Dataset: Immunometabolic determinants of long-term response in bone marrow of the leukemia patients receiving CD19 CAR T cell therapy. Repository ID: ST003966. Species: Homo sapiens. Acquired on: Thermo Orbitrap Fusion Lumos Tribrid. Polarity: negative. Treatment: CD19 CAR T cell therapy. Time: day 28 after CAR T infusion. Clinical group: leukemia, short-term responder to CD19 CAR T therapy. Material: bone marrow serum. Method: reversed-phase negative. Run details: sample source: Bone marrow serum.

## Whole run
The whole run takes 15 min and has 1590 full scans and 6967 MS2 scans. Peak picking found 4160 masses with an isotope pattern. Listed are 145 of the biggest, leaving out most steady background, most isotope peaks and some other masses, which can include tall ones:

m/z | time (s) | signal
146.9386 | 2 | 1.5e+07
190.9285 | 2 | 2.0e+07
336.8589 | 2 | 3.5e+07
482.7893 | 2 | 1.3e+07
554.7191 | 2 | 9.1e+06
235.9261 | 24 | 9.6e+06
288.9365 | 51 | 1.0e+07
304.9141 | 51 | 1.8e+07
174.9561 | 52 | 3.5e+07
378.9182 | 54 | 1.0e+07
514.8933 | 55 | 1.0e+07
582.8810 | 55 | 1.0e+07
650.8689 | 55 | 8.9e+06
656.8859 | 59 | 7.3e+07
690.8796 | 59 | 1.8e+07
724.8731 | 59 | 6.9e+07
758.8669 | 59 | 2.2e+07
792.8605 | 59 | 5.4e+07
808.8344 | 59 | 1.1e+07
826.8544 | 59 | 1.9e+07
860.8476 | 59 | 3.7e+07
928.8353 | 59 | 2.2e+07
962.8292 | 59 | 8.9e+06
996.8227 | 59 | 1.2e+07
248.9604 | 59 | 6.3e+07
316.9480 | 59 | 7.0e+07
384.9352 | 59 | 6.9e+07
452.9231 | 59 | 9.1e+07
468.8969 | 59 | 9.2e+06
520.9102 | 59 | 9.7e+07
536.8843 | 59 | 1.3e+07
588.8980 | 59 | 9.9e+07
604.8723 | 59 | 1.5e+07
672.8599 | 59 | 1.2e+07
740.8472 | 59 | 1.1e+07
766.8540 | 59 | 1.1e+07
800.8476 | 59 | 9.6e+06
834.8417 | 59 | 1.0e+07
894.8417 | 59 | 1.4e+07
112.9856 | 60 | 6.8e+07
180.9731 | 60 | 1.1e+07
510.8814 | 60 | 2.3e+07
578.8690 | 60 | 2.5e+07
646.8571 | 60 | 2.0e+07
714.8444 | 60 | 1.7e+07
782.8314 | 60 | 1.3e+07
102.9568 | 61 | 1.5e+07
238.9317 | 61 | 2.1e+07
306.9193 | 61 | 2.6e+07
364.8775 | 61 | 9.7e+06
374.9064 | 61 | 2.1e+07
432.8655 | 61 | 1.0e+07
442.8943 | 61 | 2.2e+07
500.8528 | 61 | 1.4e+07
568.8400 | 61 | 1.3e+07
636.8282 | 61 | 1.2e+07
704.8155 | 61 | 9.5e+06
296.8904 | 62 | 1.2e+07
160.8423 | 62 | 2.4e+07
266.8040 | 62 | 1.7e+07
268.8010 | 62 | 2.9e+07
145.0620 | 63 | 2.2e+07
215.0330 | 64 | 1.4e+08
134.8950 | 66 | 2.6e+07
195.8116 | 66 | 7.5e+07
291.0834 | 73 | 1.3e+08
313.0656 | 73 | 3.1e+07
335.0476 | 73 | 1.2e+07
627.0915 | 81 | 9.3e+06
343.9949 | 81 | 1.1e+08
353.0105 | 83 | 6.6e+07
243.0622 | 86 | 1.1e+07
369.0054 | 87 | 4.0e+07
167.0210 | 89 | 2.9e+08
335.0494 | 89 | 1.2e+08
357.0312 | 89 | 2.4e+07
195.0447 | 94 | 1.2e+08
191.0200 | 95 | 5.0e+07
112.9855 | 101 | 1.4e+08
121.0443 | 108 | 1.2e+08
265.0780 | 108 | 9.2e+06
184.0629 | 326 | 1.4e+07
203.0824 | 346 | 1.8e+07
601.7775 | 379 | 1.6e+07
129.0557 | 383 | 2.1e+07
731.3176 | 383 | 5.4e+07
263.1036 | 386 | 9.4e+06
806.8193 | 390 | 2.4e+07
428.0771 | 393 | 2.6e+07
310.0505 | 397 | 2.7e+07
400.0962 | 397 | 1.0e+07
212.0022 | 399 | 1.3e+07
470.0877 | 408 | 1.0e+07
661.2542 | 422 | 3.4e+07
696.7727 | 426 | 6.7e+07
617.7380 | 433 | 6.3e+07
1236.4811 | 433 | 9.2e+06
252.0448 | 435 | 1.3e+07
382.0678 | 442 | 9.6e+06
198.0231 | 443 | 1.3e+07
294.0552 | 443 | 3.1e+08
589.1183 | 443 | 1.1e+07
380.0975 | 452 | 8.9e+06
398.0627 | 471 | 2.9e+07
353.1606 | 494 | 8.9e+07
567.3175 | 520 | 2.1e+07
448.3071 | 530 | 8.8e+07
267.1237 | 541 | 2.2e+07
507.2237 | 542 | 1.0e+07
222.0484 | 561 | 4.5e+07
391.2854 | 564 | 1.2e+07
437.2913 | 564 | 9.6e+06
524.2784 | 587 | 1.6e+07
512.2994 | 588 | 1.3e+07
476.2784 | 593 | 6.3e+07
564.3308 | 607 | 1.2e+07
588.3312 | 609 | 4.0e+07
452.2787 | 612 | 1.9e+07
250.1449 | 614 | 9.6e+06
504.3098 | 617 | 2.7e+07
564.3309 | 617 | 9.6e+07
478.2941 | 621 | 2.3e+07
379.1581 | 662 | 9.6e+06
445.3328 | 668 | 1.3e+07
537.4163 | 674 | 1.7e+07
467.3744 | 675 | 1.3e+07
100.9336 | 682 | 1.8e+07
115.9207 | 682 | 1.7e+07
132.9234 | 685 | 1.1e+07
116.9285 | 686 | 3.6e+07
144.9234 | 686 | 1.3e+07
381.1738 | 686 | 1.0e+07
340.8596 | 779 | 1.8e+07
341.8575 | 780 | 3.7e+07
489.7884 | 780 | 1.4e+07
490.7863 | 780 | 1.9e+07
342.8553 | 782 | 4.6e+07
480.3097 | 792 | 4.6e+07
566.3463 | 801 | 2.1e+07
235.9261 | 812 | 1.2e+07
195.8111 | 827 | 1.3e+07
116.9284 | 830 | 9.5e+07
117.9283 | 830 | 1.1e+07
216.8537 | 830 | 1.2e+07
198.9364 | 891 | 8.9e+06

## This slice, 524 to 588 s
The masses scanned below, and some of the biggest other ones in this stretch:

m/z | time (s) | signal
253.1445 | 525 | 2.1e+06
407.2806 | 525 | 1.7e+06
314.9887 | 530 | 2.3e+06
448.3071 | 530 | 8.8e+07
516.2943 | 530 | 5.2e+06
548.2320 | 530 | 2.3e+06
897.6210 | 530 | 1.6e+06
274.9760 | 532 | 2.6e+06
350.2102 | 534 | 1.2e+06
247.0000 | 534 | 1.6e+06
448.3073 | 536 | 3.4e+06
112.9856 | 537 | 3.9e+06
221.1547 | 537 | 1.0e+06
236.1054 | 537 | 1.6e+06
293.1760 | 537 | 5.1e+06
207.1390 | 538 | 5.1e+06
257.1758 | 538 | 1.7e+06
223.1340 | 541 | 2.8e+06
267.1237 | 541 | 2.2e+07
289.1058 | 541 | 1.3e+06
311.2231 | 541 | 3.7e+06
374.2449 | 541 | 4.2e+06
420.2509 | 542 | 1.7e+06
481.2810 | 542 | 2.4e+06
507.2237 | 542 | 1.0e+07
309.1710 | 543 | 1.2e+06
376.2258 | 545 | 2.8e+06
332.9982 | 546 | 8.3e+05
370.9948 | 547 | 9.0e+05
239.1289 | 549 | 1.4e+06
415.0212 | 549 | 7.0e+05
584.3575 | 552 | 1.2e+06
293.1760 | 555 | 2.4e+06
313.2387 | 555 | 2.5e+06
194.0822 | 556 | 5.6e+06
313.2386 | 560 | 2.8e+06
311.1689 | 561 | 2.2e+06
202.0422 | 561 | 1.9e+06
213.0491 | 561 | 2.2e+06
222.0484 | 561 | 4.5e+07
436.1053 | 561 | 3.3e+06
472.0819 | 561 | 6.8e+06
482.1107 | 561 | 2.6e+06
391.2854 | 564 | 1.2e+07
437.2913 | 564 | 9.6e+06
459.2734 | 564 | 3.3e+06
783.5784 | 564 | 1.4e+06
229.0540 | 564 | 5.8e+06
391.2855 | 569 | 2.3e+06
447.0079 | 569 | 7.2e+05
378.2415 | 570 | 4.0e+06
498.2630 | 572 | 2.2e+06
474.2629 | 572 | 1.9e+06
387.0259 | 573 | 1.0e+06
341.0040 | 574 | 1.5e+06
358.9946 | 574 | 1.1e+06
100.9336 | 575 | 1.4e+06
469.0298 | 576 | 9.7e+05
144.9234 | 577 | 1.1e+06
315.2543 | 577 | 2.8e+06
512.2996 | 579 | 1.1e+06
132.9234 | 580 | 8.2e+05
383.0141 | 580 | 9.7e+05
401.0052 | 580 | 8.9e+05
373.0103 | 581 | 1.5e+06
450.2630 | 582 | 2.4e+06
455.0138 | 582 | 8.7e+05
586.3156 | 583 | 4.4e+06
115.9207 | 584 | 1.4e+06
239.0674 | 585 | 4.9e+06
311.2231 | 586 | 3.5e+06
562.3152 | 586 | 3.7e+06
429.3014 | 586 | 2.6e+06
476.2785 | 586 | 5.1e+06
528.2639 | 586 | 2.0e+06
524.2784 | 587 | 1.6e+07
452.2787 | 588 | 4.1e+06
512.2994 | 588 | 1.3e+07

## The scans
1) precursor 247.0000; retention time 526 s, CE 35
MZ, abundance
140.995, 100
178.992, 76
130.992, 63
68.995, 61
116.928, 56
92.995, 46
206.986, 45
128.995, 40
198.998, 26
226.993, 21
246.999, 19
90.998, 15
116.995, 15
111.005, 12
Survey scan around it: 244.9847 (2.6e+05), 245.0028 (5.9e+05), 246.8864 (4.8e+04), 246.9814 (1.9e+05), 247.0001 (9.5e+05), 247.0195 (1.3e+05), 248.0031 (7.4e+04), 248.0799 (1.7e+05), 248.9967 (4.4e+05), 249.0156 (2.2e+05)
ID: Ion C8H2F7O-, likely [M-H]- of C8H3F7O; structure open. Estimated probability 0.88.
Assigned peaks: 68.995: CF3- loss of C7H2F4O; 92.995: C3F3- loss of C5H2F4O; 116.995: C5F3- loss of C3H2F4O; 198.998: C7HF6- loss of CHFO; 226.993: C8HF6O- loss of HF; 246.999: C8H2F7O- (precursor)
Possible structures for C8H3F7O [M-H]- (probability): 10% 4-fluoro-3,5-bis(trifluoromethyl)phenol, Oc1cc(C(F)(F)F)c(F)c(C(F)(F)F)c1; 8% 2-fluoro-3,5-bis(trifluoromethyl)phenol, Oc1cc(C(F)(F)F)cc(C(F)(F)F)c1F; 7% 3-fluoro-4,5-bis(trifluoromethyl)phenol, Oc1cc(F)c(C(F)(F)F)c(C(F)(F)F)c1; 4% 2-fluoro-3,4-bis(trifluoromethyl)phenol, Oc1ccc(C(F)(F)F)c(C(F)(F)F)c1F; 4% 3-fluoro-2,5-bis(trifluoromethyl)phenol, Oc1cc(C(F)(F)F)cc(F)c1C(F)(F)F; 67% none of these

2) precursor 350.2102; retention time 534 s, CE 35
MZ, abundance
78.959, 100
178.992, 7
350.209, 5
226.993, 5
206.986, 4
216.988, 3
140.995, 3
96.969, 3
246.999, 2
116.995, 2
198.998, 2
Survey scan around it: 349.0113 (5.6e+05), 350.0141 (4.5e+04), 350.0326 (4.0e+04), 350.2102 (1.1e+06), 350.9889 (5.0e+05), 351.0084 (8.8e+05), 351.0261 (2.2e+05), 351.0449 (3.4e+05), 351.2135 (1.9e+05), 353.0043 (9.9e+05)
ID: Ion C16H33NO5P-, likely [M-H]- of C16H34NO5P; structure open. Estimated probability 0.98. Class: Organic phosphoric acids and derivatives.
Assigned peaks: 78.959: O3P-; 350.209: C16H33NO5P- (precursor)

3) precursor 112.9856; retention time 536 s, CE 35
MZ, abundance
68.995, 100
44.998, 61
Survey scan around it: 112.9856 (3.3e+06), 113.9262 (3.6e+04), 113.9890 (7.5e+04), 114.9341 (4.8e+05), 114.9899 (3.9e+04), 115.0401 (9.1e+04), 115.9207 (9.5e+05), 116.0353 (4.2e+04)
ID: [M-H]- of C2HF3O2, probably Trifluoroacetic acid, O=C(O)C(F)(F)F. Estimated probability 0.81. Class: Carboxylic acids and derivatives.
Assigned peaks: 68.995: CF3- loss of CO2
Possible structures for C2HF3O2 [M-H]- (probability): 81% Trifluoroacetic acid, O=C(O)C(F)(F)F; 19% none of these

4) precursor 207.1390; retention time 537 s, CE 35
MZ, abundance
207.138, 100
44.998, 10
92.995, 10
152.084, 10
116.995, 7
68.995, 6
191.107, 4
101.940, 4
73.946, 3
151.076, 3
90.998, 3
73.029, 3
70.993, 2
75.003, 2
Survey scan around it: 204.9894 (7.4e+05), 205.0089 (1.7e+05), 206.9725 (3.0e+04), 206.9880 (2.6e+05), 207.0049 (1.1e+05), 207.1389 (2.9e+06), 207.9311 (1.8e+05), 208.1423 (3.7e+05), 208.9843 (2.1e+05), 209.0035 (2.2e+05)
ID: Ion C13H19O2-, likely [M-H]- of C13H20O2; structure open.

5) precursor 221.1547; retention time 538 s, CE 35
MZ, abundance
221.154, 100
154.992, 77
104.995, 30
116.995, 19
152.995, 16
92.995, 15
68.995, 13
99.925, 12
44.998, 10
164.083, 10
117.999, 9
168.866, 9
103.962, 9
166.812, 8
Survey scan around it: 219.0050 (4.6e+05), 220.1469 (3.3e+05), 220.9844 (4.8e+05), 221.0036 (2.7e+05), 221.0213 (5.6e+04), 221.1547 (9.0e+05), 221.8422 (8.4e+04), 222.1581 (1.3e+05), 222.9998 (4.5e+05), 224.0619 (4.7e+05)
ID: Composition C14H21O2-; not identified further. Possibly formed in the source. Much of the strong signal is not assigned to this ion.

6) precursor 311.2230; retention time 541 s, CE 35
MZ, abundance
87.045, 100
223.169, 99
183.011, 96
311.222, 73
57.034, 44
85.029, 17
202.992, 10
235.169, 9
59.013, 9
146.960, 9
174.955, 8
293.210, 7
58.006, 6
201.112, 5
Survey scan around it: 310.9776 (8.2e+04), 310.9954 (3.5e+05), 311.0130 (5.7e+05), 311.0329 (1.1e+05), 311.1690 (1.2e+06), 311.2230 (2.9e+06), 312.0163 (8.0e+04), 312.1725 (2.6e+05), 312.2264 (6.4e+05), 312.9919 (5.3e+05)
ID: Composition C18H31O4-; not identified further. Estimated probability 1.00.
Assigned peaks: 57.034: C3H5O-; 59.013: C2H3O2-; 85.029: C4H5O2-; 87.045: C4H7O2-; 201.112: C10H17O4- loss of C8H14; 223.169: C14H23O2- loss of C4H8O2; 235.169: C15H23O2- loss of C3H8O2; 293.210: C18H29O3- loss of H2O; 311.222: C18H31O4- (precursor)

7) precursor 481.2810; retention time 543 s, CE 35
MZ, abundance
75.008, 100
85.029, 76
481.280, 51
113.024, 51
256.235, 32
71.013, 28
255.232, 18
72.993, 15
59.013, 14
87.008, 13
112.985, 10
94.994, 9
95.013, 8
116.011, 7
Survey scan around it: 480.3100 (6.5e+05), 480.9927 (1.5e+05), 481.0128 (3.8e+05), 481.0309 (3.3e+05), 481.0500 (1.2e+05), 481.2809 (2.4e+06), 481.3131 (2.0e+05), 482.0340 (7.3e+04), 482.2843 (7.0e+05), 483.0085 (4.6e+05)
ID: Ion C26H41O8-, likely [M-H]- of C26H42O8; structure open. Estimated probability 0.94.
Assigned peaks: 59.013: C2H3O2-; 71.013: C3H3O2-; 72.993: C2HO3-; 75.008: C2H3O3-; 85.029: C4H5O2-; 87.008: C3H3O3-; 95.013: C5H3O2-; 113.024: C5H5O3-; 255.232: C16H31O2-; 481.280: C26H41O8- (precursor)

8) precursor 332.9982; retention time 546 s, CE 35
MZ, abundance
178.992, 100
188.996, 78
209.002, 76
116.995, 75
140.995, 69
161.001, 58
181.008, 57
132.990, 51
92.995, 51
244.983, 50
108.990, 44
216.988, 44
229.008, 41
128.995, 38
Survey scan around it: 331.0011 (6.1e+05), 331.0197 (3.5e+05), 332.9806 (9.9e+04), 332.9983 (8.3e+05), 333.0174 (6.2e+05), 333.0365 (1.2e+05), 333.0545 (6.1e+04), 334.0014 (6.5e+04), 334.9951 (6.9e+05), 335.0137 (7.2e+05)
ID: No annotation. The spectrum may be mixed.

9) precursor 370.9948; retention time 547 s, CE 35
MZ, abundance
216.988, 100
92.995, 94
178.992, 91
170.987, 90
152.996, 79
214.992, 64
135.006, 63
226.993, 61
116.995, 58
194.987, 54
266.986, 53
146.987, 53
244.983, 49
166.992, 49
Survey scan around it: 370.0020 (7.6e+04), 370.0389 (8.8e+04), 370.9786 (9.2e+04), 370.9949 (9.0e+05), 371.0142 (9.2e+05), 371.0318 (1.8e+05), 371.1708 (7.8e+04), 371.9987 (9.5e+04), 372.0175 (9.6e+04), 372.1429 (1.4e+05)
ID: Not annotated. The spectrum may be mixed.

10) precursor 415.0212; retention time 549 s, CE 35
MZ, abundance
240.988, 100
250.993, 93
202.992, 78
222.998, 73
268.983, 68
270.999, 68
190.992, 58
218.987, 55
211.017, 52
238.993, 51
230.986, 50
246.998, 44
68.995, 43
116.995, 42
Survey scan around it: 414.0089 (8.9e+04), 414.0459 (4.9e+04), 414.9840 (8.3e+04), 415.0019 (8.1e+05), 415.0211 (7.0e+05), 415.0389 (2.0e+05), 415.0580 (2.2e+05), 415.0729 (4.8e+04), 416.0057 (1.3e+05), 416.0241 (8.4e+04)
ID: Unknown. The spectrum may be mixed.

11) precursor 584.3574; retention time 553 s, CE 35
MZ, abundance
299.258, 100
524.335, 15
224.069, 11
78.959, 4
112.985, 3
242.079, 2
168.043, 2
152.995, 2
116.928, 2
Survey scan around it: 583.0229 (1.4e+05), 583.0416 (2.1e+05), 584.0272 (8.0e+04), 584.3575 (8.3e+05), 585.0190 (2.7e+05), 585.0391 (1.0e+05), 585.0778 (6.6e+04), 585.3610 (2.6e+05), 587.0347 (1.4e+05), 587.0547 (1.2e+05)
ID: A weak lead: LPC 18:0;O, C26H54NO8P, [M+HCOO]-. Estimated probability 0.82.
Assigned peaks: 78.959: O3P-; 224.069: C7H15NO5P-; 299.258: C18H35O3-

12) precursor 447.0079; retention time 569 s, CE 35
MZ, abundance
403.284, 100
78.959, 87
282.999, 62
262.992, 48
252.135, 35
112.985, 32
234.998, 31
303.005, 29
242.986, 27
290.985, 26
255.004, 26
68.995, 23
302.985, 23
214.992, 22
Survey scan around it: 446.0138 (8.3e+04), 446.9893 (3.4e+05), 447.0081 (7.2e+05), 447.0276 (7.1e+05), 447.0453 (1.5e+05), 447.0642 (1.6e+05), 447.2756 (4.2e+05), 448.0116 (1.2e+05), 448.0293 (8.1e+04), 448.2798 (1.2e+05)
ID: No confident match or formula. The spectrum may be mixed.

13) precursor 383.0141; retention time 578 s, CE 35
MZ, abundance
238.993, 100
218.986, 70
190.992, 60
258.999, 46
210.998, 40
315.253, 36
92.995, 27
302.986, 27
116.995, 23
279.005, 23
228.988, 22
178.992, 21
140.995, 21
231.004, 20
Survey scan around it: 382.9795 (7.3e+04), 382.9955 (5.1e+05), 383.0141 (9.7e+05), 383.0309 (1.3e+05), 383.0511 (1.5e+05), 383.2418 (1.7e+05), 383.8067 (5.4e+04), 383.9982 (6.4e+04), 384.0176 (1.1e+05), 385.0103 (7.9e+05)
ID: No confident match or formula. The spectrum may be mixed.

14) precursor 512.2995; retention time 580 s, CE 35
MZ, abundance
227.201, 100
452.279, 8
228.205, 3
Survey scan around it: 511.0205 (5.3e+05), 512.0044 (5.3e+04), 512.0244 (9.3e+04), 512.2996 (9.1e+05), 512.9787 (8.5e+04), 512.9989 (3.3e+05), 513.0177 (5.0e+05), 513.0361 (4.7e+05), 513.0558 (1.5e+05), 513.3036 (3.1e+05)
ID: A weak lead: LPC 14:0, C22H46NO7P, [M+HCOO]-. Estimated probability 0.67. The spectrum may be mixed.
Assigned peaks: 227.201: C14H27O2-

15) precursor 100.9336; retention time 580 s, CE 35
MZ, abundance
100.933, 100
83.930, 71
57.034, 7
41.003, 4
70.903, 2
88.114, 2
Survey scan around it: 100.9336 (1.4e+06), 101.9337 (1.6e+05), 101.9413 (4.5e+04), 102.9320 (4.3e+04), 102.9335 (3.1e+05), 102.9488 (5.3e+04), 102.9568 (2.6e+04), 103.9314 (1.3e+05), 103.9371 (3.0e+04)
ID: Not annotated.

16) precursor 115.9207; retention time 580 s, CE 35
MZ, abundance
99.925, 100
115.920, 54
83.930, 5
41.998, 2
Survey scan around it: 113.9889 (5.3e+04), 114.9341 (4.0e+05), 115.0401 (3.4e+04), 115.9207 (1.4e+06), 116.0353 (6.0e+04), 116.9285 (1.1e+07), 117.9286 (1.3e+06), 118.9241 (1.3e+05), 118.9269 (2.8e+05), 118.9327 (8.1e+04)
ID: Likely inorganic or metal-containing ion. This scan alone may not settle the call. Estimated probability 0.78.

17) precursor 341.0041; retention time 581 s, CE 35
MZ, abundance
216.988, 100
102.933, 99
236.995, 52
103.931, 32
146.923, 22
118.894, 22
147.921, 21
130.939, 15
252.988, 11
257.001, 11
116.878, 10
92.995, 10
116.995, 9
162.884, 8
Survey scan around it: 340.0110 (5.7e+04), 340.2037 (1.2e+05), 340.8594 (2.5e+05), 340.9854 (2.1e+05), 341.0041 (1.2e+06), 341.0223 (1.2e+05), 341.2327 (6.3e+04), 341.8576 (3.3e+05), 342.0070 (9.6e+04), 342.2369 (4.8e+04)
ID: Likely nickel adduct ion: NiC10H11N4O6-. Estimated probability 0.56.

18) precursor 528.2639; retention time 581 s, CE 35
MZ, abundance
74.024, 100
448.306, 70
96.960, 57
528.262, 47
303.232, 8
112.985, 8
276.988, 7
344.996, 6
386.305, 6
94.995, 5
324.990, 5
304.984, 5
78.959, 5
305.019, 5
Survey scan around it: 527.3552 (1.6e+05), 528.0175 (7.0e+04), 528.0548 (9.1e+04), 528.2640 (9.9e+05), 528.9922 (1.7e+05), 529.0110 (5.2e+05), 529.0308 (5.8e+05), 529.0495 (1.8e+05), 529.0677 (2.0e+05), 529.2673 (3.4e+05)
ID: Tentatively CC(CCC(=O)NCC(=O)O)C1CCC2C3C(O)CC4CC(OS(=O)(=O)O)CCC4(C)C3CCC12C or a related isomer (C26H43NO8S, [M-H]-). Estimated probability 0.50. Class: Steroids and steroid derivatives.
Assigned peaks: 74.024: C2H4NO2-; 94.995: C5H3S-; 96.960: HO4S-; 303.232: C20H31O2-; 386.305: C25H40NO2- loss of CH2O6S; 528.262: C26H42NO8S- (precursor)
Possible structures for C26H43NO8S [M-H]- (probability): 24% CC(CCC(=O)NCC(=O)O)C1CCC2C3C(O)CC4CC(OS(=O)(=O)O)CCC4(C)C3CCC12C; 12% glycochenodeoxycholic acid 7-sulfate, CC(CCC(=O)NCC(=O)O)C1CCC2C3C(OS(=O)(=O)O)CC4CC(O)CCC4(C)C3CCC12C; 5% glycodeoxycholic acid 3-sulfate, CC(CCC(=O)NCC(=O)O)C1CCC2C3CCC4CC(OS(=O)(=O)O)CCC4(C)C3CC(O)C12C; 59% none of these

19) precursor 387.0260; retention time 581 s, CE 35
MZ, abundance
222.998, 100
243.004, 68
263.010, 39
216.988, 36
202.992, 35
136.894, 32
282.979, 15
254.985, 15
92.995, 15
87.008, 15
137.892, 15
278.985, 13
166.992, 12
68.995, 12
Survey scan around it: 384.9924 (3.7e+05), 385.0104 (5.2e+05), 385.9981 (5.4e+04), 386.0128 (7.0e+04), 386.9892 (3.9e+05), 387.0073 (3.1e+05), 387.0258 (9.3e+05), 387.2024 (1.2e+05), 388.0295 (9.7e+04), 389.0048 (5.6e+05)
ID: Unknown.

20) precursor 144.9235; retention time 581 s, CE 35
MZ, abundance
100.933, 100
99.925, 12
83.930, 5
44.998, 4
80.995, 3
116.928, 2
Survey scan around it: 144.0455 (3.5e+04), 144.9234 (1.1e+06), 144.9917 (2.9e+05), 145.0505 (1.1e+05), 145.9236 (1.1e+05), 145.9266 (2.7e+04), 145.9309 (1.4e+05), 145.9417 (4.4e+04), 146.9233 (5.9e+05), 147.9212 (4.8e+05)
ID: Likely inorganic or metal-containing ion. Estimated probability 0.80.

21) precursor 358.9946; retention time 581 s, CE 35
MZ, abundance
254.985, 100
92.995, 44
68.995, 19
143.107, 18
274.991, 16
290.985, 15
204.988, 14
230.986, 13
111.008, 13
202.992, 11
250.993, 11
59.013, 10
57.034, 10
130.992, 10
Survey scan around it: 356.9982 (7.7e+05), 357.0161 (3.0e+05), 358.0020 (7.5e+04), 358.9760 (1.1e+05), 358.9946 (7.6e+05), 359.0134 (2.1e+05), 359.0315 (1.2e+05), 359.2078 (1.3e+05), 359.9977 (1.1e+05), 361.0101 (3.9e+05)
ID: Likely metal adduct ion. This scan alone may not settle the call. Estimated probability 0.76.

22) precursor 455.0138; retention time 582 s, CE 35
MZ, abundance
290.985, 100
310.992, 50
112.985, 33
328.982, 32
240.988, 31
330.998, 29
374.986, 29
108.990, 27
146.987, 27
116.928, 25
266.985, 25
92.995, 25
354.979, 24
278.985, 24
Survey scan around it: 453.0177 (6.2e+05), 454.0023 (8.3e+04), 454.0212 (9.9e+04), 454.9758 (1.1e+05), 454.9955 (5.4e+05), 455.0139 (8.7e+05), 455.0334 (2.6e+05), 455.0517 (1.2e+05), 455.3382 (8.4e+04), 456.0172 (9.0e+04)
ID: Not annotated. The spectrum may be mixed.

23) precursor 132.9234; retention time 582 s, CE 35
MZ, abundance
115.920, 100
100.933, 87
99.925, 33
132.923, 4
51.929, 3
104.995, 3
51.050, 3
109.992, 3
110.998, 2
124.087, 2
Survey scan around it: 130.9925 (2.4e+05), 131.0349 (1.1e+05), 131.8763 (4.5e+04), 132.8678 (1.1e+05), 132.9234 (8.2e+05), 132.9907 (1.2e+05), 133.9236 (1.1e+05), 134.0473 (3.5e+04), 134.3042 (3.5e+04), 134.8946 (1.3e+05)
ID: Likely inorganic or metal-containing ion. Estimated probability 0.80.

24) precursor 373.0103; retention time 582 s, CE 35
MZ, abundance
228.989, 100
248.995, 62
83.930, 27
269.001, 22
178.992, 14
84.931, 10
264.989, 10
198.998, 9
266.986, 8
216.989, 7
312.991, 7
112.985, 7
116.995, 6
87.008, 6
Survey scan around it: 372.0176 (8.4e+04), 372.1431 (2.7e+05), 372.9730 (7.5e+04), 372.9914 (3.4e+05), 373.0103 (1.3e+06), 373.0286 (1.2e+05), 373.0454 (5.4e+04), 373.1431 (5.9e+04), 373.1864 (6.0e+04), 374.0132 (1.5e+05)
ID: No confident match or formula.

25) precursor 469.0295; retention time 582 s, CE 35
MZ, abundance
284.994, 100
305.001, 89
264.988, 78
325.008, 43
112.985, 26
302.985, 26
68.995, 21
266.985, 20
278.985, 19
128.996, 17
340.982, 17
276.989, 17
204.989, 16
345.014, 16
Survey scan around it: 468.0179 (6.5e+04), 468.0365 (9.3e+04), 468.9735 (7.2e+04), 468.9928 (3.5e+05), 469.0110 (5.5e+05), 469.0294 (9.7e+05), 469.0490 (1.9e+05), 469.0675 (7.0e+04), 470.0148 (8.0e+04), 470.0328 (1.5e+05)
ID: Likely metal adduct ion. Estimated probability 0.59. The spectrum may be mixed.

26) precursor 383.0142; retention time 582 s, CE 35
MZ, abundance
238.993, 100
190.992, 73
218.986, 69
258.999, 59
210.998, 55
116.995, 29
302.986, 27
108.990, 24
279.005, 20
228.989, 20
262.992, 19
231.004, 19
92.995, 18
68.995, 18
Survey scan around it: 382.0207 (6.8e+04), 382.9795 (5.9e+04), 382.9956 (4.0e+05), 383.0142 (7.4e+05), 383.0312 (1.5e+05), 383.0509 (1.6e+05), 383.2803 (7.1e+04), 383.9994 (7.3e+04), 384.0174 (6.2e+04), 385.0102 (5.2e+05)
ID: No annotation. The spectrum may be mixed.

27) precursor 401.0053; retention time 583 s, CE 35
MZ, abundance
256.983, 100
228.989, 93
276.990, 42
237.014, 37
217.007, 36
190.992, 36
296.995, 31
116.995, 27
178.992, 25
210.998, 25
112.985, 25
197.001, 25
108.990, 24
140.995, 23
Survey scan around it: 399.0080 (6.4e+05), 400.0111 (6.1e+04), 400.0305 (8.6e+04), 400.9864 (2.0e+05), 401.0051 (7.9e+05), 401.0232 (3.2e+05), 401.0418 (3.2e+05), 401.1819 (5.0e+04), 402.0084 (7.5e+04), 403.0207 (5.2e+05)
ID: No confident match or formula. The spectrum may be mixed.

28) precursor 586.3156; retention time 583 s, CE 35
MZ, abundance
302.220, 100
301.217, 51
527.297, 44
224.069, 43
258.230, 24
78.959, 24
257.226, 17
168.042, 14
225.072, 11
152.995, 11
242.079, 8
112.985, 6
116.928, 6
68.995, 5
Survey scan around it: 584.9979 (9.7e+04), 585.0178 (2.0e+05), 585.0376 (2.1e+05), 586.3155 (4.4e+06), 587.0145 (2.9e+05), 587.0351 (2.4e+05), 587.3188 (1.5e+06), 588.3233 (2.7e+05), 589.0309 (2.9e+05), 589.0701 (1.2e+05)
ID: Best ion formula, uncertain: C29H49NO9P-.

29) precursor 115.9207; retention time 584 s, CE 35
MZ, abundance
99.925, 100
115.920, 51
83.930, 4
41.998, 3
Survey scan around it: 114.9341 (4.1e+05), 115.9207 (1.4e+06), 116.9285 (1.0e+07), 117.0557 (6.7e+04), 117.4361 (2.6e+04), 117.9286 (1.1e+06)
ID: Likely inorganic or metal-containing ion. This scan alone may not settle the call. Estimated probability 0.78.

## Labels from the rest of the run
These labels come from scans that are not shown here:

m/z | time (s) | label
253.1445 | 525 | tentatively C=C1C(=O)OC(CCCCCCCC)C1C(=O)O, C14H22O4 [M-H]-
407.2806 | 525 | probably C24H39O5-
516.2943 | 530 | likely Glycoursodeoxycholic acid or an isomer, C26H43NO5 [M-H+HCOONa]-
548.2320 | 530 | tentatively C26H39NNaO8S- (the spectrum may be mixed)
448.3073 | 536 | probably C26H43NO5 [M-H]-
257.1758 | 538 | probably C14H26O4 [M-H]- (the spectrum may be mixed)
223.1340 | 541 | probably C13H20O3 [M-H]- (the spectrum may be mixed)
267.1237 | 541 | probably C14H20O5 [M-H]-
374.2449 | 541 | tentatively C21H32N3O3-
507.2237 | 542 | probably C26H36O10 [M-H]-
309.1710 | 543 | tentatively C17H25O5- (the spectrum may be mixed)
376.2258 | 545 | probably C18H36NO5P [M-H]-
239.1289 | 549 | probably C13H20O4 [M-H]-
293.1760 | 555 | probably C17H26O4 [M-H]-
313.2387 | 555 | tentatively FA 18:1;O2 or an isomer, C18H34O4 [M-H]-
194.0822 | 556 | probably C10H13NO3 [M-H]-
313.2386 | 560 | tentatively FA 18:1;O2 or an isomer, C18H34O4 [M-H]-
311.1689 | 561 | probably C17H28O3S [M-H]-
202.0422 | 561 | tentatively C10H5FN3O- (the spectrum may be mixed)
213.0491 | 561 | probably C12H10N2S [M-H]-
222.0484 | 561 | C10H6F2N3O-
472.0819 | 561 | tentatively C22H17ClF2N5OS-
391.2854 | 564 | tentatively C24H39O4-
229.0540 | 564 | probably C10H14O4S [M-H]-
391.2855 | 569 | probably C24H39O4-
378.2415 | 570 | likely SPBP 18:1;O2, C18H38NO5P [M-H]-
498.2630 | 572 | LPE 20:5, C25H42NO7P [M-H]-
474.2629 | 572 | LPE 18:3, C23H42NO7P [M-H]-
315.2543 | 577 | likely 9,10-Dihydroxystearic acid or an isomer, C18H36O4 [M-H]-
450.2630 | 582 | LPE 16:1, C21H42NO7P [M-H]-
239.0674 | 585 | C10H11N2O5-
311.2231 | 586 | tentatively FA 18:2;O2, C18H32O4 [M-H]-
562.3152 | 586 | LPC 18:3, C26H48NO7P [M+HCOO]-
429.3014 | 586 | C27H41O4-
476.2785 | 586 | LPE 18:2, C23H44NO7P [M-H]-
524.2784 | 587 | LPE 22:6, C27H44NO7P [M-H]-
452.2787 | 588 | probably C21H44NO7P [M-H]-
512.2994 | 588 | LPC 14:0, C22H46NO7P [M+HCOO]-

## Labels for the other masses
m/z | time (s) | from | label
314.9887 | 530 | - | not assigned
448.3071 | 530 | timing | probably [M-H]- of the molecule that gives 516.2943 (likely Glycoursodeoxycholic acid or an isomer)
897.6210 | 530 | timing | probably [2M-H]- of the molecule that gives 516.2943 (likely Glycoursodeoxycholic acid or an isomer)
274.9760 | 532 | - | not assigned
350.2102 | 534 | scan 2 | probably C16H34NO5P [M-H]-
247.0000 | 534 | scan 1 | probably C8H3F7O [M-H]-
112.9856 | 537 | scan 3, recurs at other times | likely Trifluoroacetic acid, C2HF3O2 [M-H]-, usually a lab contaminant (perhaps background, or a peak's tail)
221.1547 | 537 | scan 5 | probably C14H21O2- (the spectrum may be mixed)
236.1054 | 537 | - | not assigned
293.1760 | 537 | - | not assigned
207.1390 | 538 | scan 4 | probably C13H20O2 [M-H]-
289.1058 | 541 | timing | probably [M+Na-2H]- of the molecule that gives 267.1237 (C14H20O5)
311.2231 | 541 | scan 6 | C18H31O4-
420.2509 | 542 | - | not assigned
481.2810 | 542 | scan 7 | probably C26H42O8 [M-H]-
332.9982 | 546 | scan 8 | not assigned
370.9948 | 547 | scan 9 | not assigned
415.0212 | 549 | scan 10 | not assigned
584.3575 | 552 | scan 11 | tentatively LPC 18:0;O, C26H54NO8P [M+HCOO]-
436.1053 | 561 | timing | probably [M-H]- of the molecule that gives 472.0819 (tentatively C22H17F2N5OS)
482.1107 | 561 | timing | probably [M+HCOO]- of the molecule that gives 472.0819 (tentatively C22H17F2N5OS)
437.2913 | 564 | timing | probably [M+HCOO]- of the molecule that gives 391.2854 (tentatively C24H40O4)
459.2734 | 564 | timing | probably [M-H+HCOONa]- of the molecule that gives 391.2854 (tentatively C24H40O4)
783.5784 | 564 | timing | probably [2M-H]- of the molecule that gives 391.2854 (tentatively C24H40O4)
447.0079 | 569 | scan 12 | not assigned
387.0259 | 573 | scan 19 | not assigned
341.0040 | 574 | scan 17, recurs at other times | probably a nickel adduct ion (perhaps background, or a peak's tail)
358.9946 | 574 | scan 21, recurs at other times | probably a metal adduct ion (perhaps background, or a peak's tail)
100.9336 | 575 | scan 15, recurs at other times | not assigned (perhaps background, or a peak's tail)
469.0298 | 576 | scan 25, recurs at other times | probably a metal adduct ion (perhaps background, or a peak's tail)
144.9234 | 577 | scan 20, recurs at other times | probably an inorganic or metal-containing ion (perhaps background, or a peak's tail)
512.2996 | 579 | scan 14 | tentatively LPC 14:0, C22H46NO7P [M+HCOO]- (the spectrum may be mixed)
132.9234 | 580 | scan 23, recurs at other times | probably an inorganic or metal-containing ion (perhaps background, or a peak's tail)
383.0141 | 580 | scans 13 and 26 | not assigned
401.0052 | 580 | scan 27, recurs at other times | not assigned (perhaps background, or a peak's tail)
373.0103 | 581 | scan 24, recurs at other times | not assigned (perhaps background, or a peak's tail)
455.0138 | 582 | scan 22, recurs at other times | not assigned (perhaps background, or a peak's tail)
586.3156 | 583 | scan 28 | tentatively C29H49NO9P-
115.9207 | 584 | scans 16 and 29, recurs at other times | probably an inorganic or metal-containing ion (perhaps background, or a peak's tail)
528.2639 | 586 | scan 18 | tentatively CC(CCC(=O)NCC(=O)O)C1CCC2C3C(O)CC4CC(OS(=O)(=O)O)CCC4(C)C3CCC12C or an isomer, C26H43NO8S [M-H]-

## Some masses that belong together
- At 530 s, 3 masses probably come from one molecule, likely Glycoursodeoxycholic acid or an isomer (C26H43NO5): 516.2943 [M-H+HCOONa]-, 448.3071 [M-H]- and 897.6210 [2M-H]-.
- At 541 s, 2 masses probably come from one molecule, C14H20O5: 267.1237 [M-H]- and 289.1058 [M+Na-2H]-.
- At 561 s, 3 masses probably come from one molecule, C22H17F2N5OS: 472.0819 [M+Cl]-, 436.1053 [M-H]- and 482.1107 [M+HCOO]-.
- At 564 s, 4 masses probably come from one molecule, C24H40O4: 391.2854 [M-H]-, 437.2913 [M+HCOO]-, 459.2734 [M-H+HCOONa]- and 783.5784 [2M-H]-.